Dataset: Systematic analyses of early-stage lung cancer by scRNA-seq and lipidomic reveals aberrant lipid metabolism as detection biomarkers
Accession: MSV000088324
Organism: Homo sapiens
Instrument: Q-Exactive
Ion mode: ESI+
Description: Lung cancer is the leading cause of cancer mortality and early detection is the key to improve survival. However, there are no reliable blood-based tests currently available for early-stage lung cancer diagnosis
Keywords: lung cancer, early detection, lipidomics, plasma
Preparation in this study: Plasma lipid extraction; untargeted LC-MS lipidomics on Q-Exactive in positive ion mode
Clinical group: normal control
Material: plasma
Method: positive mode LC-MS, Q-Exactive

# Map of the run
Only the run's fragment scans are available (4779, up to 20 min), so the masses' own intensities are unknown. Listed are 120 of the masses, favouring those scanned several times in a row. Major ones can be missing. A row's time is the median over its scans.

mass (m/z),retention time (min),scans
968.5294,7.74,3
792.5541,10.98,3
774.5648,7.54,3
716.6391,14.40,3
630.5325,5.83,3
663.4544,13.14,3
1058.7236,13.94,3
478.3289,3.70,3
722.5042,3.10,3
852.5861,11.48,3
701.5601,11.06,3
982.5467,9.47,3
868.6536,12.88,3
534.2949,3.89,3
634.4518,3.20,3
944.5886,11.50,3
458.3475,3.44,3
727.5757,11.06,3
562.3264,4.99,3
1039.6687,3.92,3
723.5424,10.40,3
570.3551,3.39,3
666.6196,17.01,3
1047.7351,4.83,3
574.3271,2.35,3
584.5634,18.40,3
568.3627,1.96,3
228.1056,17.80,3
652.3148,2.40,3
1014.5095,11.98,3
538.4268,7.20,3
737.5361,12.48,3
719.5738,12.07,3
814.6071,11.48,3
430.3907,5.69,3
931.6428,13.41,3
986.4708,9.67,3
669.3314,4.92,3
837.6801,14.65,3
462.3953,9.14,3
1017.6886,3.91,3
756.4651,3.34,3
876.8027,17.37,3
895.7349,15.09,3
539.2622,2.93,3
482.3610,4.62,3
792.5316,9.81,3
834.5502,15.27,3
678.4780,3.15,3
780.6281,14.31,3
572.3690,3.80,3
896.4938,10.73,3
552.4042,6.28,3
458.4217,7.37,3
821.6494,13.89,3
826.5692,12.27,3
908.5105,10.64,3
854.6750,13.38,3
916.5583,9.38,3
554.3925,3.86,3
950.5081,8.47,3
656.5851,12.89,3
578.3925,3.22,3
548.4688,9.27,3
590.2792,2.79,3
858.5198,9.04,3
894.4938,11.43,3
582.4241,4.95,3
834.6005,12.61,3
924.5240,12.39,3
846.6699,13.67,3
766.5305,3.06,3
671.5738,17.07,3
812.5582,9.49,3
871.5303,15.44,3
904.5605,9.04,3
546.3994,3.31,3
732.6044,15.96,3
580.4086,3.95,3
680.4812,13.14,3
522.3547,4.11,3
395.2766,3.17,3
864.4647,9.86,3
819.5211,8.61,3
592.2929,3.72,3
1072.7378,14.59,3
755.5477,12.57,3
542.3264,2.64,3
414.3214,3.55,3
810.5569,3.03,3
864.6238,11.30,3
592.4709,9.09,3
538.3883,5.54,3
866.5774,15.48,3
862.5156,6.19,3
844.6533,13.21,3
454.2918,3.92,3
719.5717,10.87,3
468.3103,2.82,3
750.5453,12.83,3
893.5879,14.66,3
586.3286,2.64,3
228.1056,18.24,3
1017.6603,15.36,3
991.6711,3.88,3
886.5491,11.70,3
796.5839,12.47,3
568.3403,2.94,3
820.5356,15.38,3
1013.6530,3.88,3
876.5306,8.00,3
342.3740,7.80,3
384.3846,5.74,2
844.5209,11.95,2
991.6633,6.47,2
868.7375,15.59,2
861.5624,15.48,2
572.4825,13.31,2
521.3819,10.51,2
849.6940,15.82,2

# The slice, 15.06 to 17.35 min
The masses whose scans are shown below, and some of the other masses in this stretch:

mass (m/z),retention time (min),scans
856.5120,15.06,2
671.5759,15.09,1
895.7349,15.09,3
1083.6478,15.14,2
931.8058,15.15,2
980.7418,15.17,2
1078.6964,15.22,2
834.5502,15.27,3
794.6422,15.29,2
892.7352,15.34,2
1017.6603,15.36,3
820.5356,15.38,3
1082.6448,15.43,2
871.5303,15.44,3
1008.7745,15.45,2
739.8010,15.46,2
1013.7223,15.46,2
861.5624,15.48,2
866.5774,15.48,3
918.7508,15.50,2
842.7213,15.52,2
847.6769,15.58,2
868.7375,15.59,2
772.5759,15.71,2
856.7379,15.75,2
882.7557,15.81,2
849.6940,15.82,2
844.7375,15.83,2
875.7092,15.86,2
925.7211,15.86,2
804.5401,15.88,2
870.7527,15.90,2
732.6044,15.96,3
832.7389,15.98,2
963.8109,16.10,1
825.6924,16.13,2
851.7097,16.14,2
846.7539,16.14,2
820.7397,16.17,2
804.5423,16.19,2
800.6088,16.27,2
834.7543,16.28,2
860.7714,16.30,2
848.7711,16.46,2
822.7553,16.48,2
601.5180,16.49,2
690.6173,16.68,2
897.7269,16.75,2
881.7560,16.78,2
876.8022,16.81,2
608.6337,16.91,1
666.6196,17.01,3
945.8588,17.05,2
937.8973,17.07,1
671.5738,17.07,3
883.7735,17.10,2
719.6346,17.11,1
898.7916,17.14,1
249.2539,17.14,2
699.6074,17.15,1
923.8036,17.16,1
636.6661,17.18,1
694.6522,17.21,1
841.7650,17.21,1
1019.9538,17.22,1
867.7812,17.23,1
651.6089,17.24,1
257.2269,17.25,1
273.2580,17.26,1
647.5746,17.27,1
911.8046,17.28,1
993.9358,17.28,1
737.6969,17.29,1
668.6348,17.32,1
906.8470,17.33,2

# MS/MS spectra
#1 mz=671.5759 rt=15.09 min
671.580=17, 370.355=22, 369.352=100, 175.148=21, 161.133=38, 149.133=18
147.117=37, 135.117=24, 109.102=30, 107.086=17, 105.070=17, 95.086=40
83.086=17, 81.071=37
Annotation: Composition C42H80KO3+; not identified further. This ion alone may not settle the call. (p = 0.94).
Fragment ions:
671.580 = C42H80KO3+ precursor
369.352 = C27H45+
175.148 = C13H19+
161.133 = C12H17+
149.133 = C11H17+
147.117 = C11H15+
135.117 = C10H15+
109.102 = C8H13+
107.086 = C8H11+
105.070 = C8H9+
95.086 = C7H11+
83.086 = C6H11+
81.071 = C6H9+

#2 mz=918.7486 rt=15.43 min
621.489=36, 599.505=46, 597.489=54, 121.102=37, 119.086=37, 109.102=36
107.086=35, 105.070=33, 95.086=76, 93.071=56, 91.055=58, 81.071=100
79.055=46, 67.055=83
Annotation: Composition C59H100NO6+; not identified further. (p = 0.99).
Fragment ions:
621.489 = C41H65O4+
599.505 = C39H67O4+
597.489 = C39H65O4+
121.102 = C9H13+
119.086 = C9H11+
109.102 = C8H13+
107.086 = C8H11+
105.070 = C8H9+
95.086 = C7H11+
93.071 = C7H9+
91.055 = C7H7+
81.071 = C6H9+
79.055 = C6H7+
67.055 = C5H7+

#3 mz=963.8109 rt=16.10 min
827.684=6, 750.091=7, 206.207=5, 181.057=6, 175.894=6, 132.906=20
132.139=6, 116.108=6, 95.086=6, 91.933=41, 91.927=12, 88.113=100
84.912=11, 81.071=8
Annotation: Composition C61H107N2O6+; not identified further. This ion alone may not settle the call. (p = 0.97).
Fragment ions:
132.139 = C7H18NO+
116.108 = C6H14NO+
95.086 = C7H11+
88.113 = C5H14N+
81.071 = C6H9+

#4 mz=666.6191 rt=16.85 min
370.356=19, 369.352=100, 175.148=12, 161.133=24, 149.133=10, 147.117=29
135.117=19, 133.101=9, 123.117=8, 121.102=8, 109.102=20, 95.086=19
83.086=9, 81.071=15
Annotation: Fragments are those of a cholesteryl ester. Mass fits CE 18:2, C45H76O2, as [M+NH4]+.
Fragment ions:
369.352 = C27H45+
175.148 = C13H19+
161.133 = C12H17+
149.133 = C11H17+
147.117 = C11H15+
135.117 = C10H15+
133.101 = C10H13+
123.117 = C9H15+
121.102 = C9H13+
109.102 = C8H13+
95.086 = C7H11+
83.086 = C6H11+
81.071 = C6H9+

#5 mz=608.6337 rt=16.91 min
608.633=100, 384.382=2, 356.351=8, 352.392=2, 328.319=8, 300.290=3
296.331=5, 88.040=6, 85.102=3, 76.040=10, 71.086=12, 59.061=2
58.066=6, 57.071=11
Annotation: Tentative composition C40H82NO2+. (p = 0.53).
Fragment ions:
608.633 = C40H82NO2+ precursor
356.351 = C22H46NO2+
300.290 = C18H38NO2+
296.331 = C20H42N+
88.040 = C3H6NO2+
85.102 = C6H13+
76.040 = C2H6NO2+
71.086 = C5H11+
58.066 = C3H8N+
57.071 = C4H9+

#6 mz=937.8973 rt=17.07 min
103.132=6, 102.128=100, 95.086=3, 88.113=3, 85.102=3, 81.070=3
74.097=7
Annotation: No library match. No formula scored well. By mass alone: 102.128 C6H16N+, 74.097 C4H12N+.

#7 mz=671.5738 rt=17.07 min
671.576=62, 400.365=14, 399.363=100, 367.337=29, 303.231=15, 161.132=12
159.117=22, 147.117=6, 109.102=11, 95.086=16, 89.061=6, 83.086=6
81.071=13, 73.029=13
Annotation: This mass peaks at the same time as that of scan 4, and the two masses fit one molecule, C45H76O2, as [M+NH4]+ there and [M+Na]+ here. That would make the ion C45H76NaO2+.
Fragment ions:
671.576 = C45H76NaO2+ precursor
161.132 = C12H17+
159.117 = C12H15+
147.117 = C11H15+
109.102 = C8H13+
95.086 = C7H11+
83.086 = C6H11+
81.071 = C6H9+
73.029 = C3H5O2+

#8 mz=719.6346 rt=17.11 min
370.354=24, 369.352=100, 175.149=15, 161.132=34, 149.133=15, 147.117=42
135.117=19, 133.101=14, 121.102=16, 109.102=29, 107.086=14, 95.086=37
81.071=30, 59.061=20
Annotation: [M+H]+ of C49H82O3; a weak lead is CCCCCc1oc(CCCCCCCCCCC(=O)OC2CCC3(C)C(=CCC4C3CCC3(C)C(C(C)CCCC(C)C)CCC43)C2)c(C)c1C or something close to it. (p = 0.52).
Possible structures for C49H82O3 [M+H]+ (probability):
CCCCCc1oc(CCCCCCCCCCC(=O)OC2CCC3(C)C(=CCC4C3CCC3(C)C(C(C)CCCC(C)C)CCC43)C2)c(C)c1C, p=0.22
CCCc1oc(CCCCCCCCCCCCC(=O)OC2CCC3(C)C(=CCC4C3CCC3(C)C(C(C)CCCC(C)C)CCC43)C2)c(C)c1C, p=0.11
none of these, p=0.67
Fragment ions:
369.352 = C27H45+
175.149 = C13H19+
161.132 = C12H17+
149.133 = C11H17+
147.117 = C11H15+
135.117 = C10H15+
133.101 = C10H13+
121.102 = C9H13+
109.102 = C8H13+
107.086 = C8H11+
95.086 = C7H11+
81.071 = C6H9+

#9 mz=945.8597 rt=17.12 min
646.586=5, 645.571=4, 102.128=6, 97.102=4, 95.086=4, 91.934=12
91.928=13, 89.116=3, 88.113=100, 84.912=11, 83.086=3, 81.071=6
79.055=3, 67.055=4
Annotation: Tentative composition C60H114NO6+. The selected precursor is its M+1 isotope peak. (p = 0.74)

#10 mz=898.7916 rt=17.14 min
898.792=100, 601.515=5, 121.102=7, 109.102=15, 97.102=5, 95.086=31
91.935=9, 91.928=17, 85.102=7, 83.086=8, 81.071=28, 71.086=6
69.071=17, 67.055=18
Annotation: Tentative composition C55H105NNaO6+. This ion alone may not settle the call. (p = 0.76).
Fragment ions:
898.792 = C55H105NNaO6+ precursor
601.515 = C37H70NaO4+
121.102 = C9H13+
109.102 = C8H13+
97.102 = C7H13+
95.086 = C7H11+
85.102 = C6H13+
83.086 = C6H11+
81.071 = C6H9+
71.086 = C5H11+
69.071 = C5H9+
67.055 = C5H7+

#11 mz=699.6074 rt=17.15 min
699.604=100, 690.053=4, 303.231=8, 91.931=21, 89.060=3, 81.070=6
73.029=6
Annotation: Composition C47H80NaO2+; not identified further. A better scan would help confirm this.

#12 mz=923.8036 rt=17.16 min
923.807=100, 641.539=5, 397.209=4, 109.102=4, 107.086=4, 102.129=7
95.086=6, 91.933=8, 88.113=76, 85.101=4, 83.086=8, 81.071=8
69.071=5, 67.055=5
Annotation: Tentative composition C58H108NaO6+. A better scan would help confirm this.

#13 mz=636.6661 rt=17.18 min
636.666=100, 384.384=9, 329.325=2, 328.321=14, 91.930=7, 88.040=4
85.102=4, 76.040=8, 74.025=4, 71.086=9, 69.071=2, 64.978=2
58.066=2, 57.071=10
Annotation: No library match. Ranked ion formulas (unconfirmed): C42H86NO2+ 0.79. Assuming C42H86NO2+: fragments: 384.384 C24H50NO2+, 328.321 C20H42NO2+, 88.040 C3H6NO2+, 85.102 C6H13+, 76.040 C2H6NO2+, 74.025 C2H4NO2+, 71.086 C5H11+, 69.071 C5H9+, 58.066 C3H8N+, 57.071 C4H9+.

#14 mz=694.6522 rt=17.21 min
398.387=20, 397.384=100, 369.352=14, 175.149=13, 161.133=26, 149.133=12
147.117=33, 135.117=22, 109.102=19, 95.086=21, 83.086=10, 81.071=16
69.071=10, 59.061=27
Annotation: [M+NH4]+ of C47H80O2; a weak lead is SE 29:1/18:2, CCCCCC=CCC=CCCCCCCCC(=O)OC1CCC2(C)C(=CCC3C2CCC2(C)C(C(C)CCC(CC)C(C)C)CCC32)C1 or something close to it. (p = 0.51).
Fragment ions:
397.384 = C29H49+
369.352 = C27H45+
175.149 = C13H19+
161.133 = C12H17+
149.133 = C11H17+
147.117 = C11H15+
135.117 = C10H15+
109.102 = C8H13+
95.086 = C7H11+
83.086 = C6H11+
81.071 = C6H9+
69.071 = C5H9+

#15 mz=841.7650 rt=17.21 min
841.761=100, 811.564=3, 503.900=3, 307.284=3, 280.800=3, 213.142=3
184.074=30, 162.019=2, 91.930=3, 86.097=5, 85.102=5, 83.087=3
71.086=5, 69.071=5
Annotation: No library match. No formula scored well. By mass alone: 86.097 C5H12N+, 85.102 C6H13+, 83.087 C6H11+, 71.086 C5H11+, 69.071 C5H9+.

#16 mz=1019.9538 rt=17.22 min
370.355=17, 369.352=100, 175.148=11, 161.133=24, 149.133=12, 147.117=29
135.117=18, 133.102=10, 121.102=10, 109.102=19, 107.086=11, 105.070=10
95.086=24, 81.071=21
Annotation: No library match. No formula scored well. By mass alone: 121.102 C9H13+, 109.102 C8H13+, 107.086 C8H11+, 105.070 C8H9+, 95.086 C7H11+, 81.071 C6H9+.

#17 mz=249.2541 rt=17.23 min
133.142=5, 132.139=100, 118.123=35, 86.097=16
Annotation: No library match. No formula scored well. By mass alone: 132.139 C7H18NO+, 118.123 C6H16NO+.

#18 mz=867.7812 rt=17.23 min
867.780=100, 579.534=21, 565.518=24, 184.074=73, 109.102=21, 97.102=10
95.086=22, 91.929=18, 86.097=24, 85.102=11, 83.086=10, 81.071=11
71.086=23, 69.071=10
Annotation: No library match. No formula scored well. By mass alone: 109.102 C8H13+, 97.102 C7H13+, 95.086 C7H11+, 86.097 C5H12N+, 85.102 C6H13+, 83.086 C6H11+, 81.071 C6H9+, 71.086 C5H11+, 69.071 C5H9+.

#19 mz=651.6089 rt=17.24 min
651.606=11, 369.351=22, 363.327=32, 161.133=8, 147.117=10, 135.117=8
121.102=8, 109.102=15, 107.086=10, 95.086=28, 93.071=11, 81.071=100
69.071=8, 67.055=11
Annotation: Tentatively the lipid CE 18:1 (C45H78O2, [M+H]+). (p = 0.59).
Fragment ions:
651.606 = C45H79O2+ precursor
369.351 = C27H45+
363.327 = C24H43O2+
161.133 = C12H17+
147.117 = C11H15+
135.117 = C10H15+
121.102 = C9H13+
109.102 = C8H13+
107.086 = C8H11+
95.086 = C7H11+
93.071 = C7H9+
81.071 = C6H9+
69.071 = C5H9+
67.055 = C5H7+

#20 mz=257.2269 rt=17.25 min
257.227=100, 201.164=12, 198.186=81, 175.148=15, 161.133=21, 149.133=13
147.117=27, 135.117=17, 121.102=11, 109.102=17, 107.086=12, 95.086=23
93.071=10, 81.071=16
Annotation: Composition C19H29+; not identified further. (p = 0.97).
Possible structures (probability):
CC12C=CCC1C1CC=C3CCCCC3(C)C1CC2 as [M+H]+, p=0.21
Androstenol, CC12C=CCC1C1CCC3CC(O)CCC3(C)C1CC2 as [M+H-H2O]+, p=0.07
Androstane-3,17-diol, CC12CCC3C(CCC4CC(O)CCC43C)C1CCC2O as [M+H-2H2O]+, p=0.06
CC12CCCC=C1CCC1C2CCC2(C)C(O)CCC12 as [M+H-H2O]+, p=0.04
none of these, p=0.62
Fragment ions:
257.227 = C19H29+ precursor
201.164 = C15H21+
175.148 = C13H19+
161.133 = C12H17+
149.133 = C11H17+
147.117 = C11H15+
135.117 = C10H15+
121.102 = C9H13+
109.102 = C8H13+
107.086 = C8H11+
95.086 = C7H11+
93.071 = C7H9+
81.071 = C6H9+

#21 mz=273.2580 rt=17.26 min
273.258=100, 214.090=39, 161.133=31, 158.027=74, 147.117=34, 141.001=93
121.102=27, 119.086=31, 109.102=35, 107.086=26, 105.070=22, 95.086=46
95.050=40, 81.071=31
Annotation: Tentative composition C20H33+. (p = 0.74).
Fragment ions:
273.258 = C20H33+ precursor
161.133 = C12H17+
147.117 = C11H15+
121.102 = C9H13+
119.086 = C9H11+
109.102 = C8H13+
107.086 = C8H11+
105.070 = C8H9+
95.086 = C7H11+
81.071 = C6H9+

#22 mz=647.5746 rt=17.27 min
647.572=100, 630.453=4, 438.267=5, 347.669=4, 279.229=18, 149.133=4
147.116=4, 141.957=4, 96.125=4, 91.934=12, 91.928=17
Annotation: Composition C43H76NaO2+; not identified further. A better scan would help confirm this.

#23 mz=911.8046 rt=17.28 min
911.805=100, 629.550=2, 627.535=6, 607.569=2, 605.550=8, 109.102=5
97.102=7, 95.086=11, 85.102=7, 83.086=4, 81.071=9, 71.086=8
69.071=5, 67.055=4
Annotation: Likely formula C57H108O6 ([M+Na]+, ion C57H108NaO6+). (p = 0.77).
Fragment ions:
911.805 = C57H108NaO6+ precursor
627.535 = C39H72NaO4+
109.102 = C8H13+
97.102 = C7H13+
95.086 = C7H11+
85.102 = C6H13+
83.086 = C6H11+
81.071 = C6H9+
71.086 = C5H11+
69.071 = C5H9+
67.055 = C5H7+

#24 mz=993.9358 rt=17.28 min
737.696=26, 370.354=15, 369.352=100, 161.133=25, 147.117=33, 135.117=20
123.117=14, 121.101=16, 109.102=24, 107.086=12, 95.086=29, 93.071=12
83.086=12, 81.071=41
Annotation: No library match. No formula scored well. By mass alone: 123.117 C9H15+, 109.102 C8H13+, 107.086 C8H11+, 95.086 C7H11+, 93.071 C7H9+, 83.086 C6H11+, 81.071 C6H9+.

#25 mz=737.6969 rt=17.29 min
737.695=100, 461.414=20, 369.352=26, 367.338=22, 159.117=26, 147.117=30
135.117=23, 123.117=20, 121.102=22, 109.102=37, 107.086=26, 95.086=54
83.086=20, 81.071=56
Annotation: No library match. No formula scored well. By mass alone: 121.102 C9H13+, 109.102 C8H13+, 107.086 C8H11+, 95.086 C7H11+, 83.086 C6H11+, 81.071 C6H9+.

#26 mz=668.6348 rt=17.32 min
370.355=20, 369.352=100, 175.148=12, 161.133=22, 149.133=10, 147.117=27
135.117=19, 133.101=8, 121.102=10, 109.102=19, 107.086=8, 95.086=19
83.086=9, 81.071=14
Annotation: Elutes with scan 19, and the two masses fit one molecule, C45H78O2, as [M+H]+ there and [M+NH4]+ here. cholesteryl ester; CE 18:1; C45H78O2; [M+NH4]+.
Fragment ions:
369.352 = C27H45+
175.148 = C13H19+
161.133 = C12H17+
149.133 = C11H17+
147.117 = C11H15+
135.117 = C10H15+
133.101 = C10H13+
121.102 = C9H13+
109.102 = C8H13+
107.086 = C8H11+
95.086 = C7H11+
83.086 = C6H11+
81.071 = C6H9+

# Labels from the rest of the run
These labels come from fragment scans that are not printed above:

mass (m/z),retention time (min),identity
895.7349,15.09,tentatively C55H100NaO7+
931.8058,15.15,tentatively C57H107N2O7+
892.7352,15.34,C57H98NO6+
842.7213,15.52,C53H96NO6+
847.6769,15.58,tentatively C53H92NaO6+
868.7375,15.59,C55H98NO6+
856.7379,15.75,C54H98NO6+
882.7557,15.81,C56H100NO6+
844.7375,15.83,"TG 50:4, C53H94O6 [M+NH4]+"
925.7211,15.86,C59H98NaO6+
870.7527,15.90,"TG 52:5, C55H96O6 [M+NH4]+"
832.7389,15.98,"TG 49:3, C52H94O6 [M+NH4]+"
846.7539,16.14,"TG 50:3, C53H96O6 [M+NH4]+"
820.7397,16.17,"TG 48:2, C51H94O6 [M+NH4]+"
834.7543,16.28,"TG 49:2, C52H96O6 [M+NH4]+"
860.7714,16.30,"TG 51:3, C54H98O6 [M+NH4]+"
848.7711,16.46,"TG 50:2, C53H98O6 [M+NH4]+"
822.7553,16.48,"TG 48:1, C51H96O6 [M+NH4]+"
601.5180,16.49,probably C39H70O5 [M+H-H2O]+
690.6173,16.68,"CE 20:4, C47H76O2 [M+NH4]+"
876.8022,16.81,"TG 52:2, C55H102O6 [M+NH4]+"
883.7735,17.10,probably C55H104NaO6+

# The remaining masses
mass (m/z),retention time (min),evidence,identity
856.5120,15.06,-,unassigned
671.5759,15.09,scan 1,probably C42H80KO3+
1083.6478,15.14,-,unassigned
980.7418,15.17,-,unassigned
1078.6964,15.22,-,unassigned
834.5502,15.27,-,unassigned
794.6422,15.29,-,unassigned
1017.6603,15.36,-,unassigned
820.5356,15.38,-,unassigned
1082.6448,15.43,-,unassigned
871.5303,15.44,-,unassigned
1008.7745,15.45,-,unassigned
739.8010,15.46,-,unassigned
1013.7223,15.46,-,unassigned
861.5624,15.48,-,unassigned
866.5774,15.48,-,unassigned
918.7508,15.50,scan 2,C59H100NO6+
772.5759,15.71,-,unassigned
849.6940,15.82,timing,probably [M+Na]+ of the molecule that gives 844.7375 (TG 50:4)
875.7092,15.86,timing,probably [M+Na]+ of the molecule that gives 870.7527 (TG 52:5)
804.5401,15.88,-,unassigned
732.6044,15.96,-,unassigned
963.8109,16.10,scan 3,probably C61H107N2O6+
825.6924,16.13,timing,probably [M+Na]+ of the molecule that gives 820.7397 (TG 48:2)
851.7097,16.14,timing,probably [M+Na]+ of the molecule that gives 846.7539 (TG 50:3)
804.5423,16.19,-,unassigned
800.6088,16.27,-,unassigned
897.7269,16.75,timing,probably [M+K]+ of the molecule that gives 876.8022 (TG 52:2)
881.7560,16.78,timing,probably [M+Na]+ of the molecule that gives 876.8022 (TG 52:2)
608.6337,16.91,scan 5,tentatively C40H82NO2+
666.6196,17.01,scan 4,"CE 18:2, C45H76O2 [M+NH4]+"
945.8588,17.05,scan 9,perhaps an isotope peak of C60H114NO6+
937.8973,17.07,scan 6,unassigned
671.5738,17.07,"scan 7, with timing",probably [M+Na]+ of the molecule that gives 666.6196 (CE 18:2)
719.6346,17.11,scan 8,"tentatively CCCCCc1oc(CCCCCCCCCCC(=O)OC2CCC3(C)C(=CCC4C3CCC3(C)C(C(C)CCCC(C)C)CCC43)C2)c(C)c1C or an isomer, C49H82O3 [M+H]+"
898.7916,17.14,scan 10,tentatively C55H105NNaO6+
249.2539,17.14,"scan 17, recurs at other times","unassigned (perhaps background, or a peak's tail)"
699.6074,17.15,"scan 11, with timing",probably [M+Na]+ of the molecule that gives 694.6522 (tentatively SE 29:1/18:2 or an isomer)
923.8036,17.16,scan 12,tentatively C58H108NaO6+
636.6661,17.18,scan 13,unassigned
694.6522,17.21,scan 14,"tentatively SE 29:1/18:2 or an isomer, C47H80O2 [M+NH4]+"
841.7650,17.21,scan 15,unassigned
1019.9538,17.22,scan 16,unassigned
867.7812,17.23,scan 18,unassigned
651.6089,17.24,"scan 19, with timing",probably [M+H]+ of the molecule that gives 668.6348 (CE 18:1)
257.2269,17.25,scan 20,C19H29+
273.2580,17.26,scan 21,tentatively C20H33+
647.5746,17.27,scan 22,probably C43H76NaO2+
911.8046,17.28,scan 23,probably C57H108O6 [M+Na]+
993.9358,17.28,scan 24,unassigned
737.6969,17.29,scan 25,unassigned
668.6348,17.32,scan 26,"CE 18:1, C45H78O2 [M+NH4]+"
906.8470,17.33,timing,probably [M+NH4]+ of the molecule that gives 911.8046 (C57H108O6)

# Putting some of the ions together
- At 15.83 min, 2 masses probably come from one molecule, TG 50:4 (C53H94O6): 844.7375 [M+NH4]+ and 849.6940 [M+Na]+.
- At 15.90 min, 2 masses probably come from one molecule, TG 52:5 (C55H96O6): 870.7527 [M+NH4]+ and 875.7092 [M+Na]+.
- At 16.14 min, 2 masses probably come from one molecule, TG 50:3 (C53H96O6): 846.7539 [M+NH4]+ and 851.7097 [M+Na]+.
- At 16.17 min, 2 masses probably come from one molecule, TG 48:2 (C51H94O6): 820.7397 [M+NH4]+ and 825.6924 [M+Na]+.
- At 16.81 min, 3 masses probably come from one molecule, TG 52:2 (C55H102O6): 876.8022 [M+NH4]+, 881.7560 [M+Na]+ and 897.7269 [M+K]+.
- At 17.01 min, 2 masses probably come from one molecule, CE 18:2 (C45H76O2): 666.6196 [M+NH4]+ and 671.5738 [M+Na]+.
- At 17.21 min, 2 masses probably come from one molecule, tentatively SE 29:1/18:2 or an isomer (C47H80O2): 694.6522 [M+NH4]+ and 699.6074 [M+Na]+.
- At 17.28 min, 2 masses probably come from one molecule, C57H108O6: 911.8046 [M+Na]+ and 906.8470 [M+NH4]+.
- At 17.32 min, 2 masses probably come from one molecule, CE 18:1 (C45H78O2): 668.6348 [M+NH4]+ and 651.6089 [M+H]+.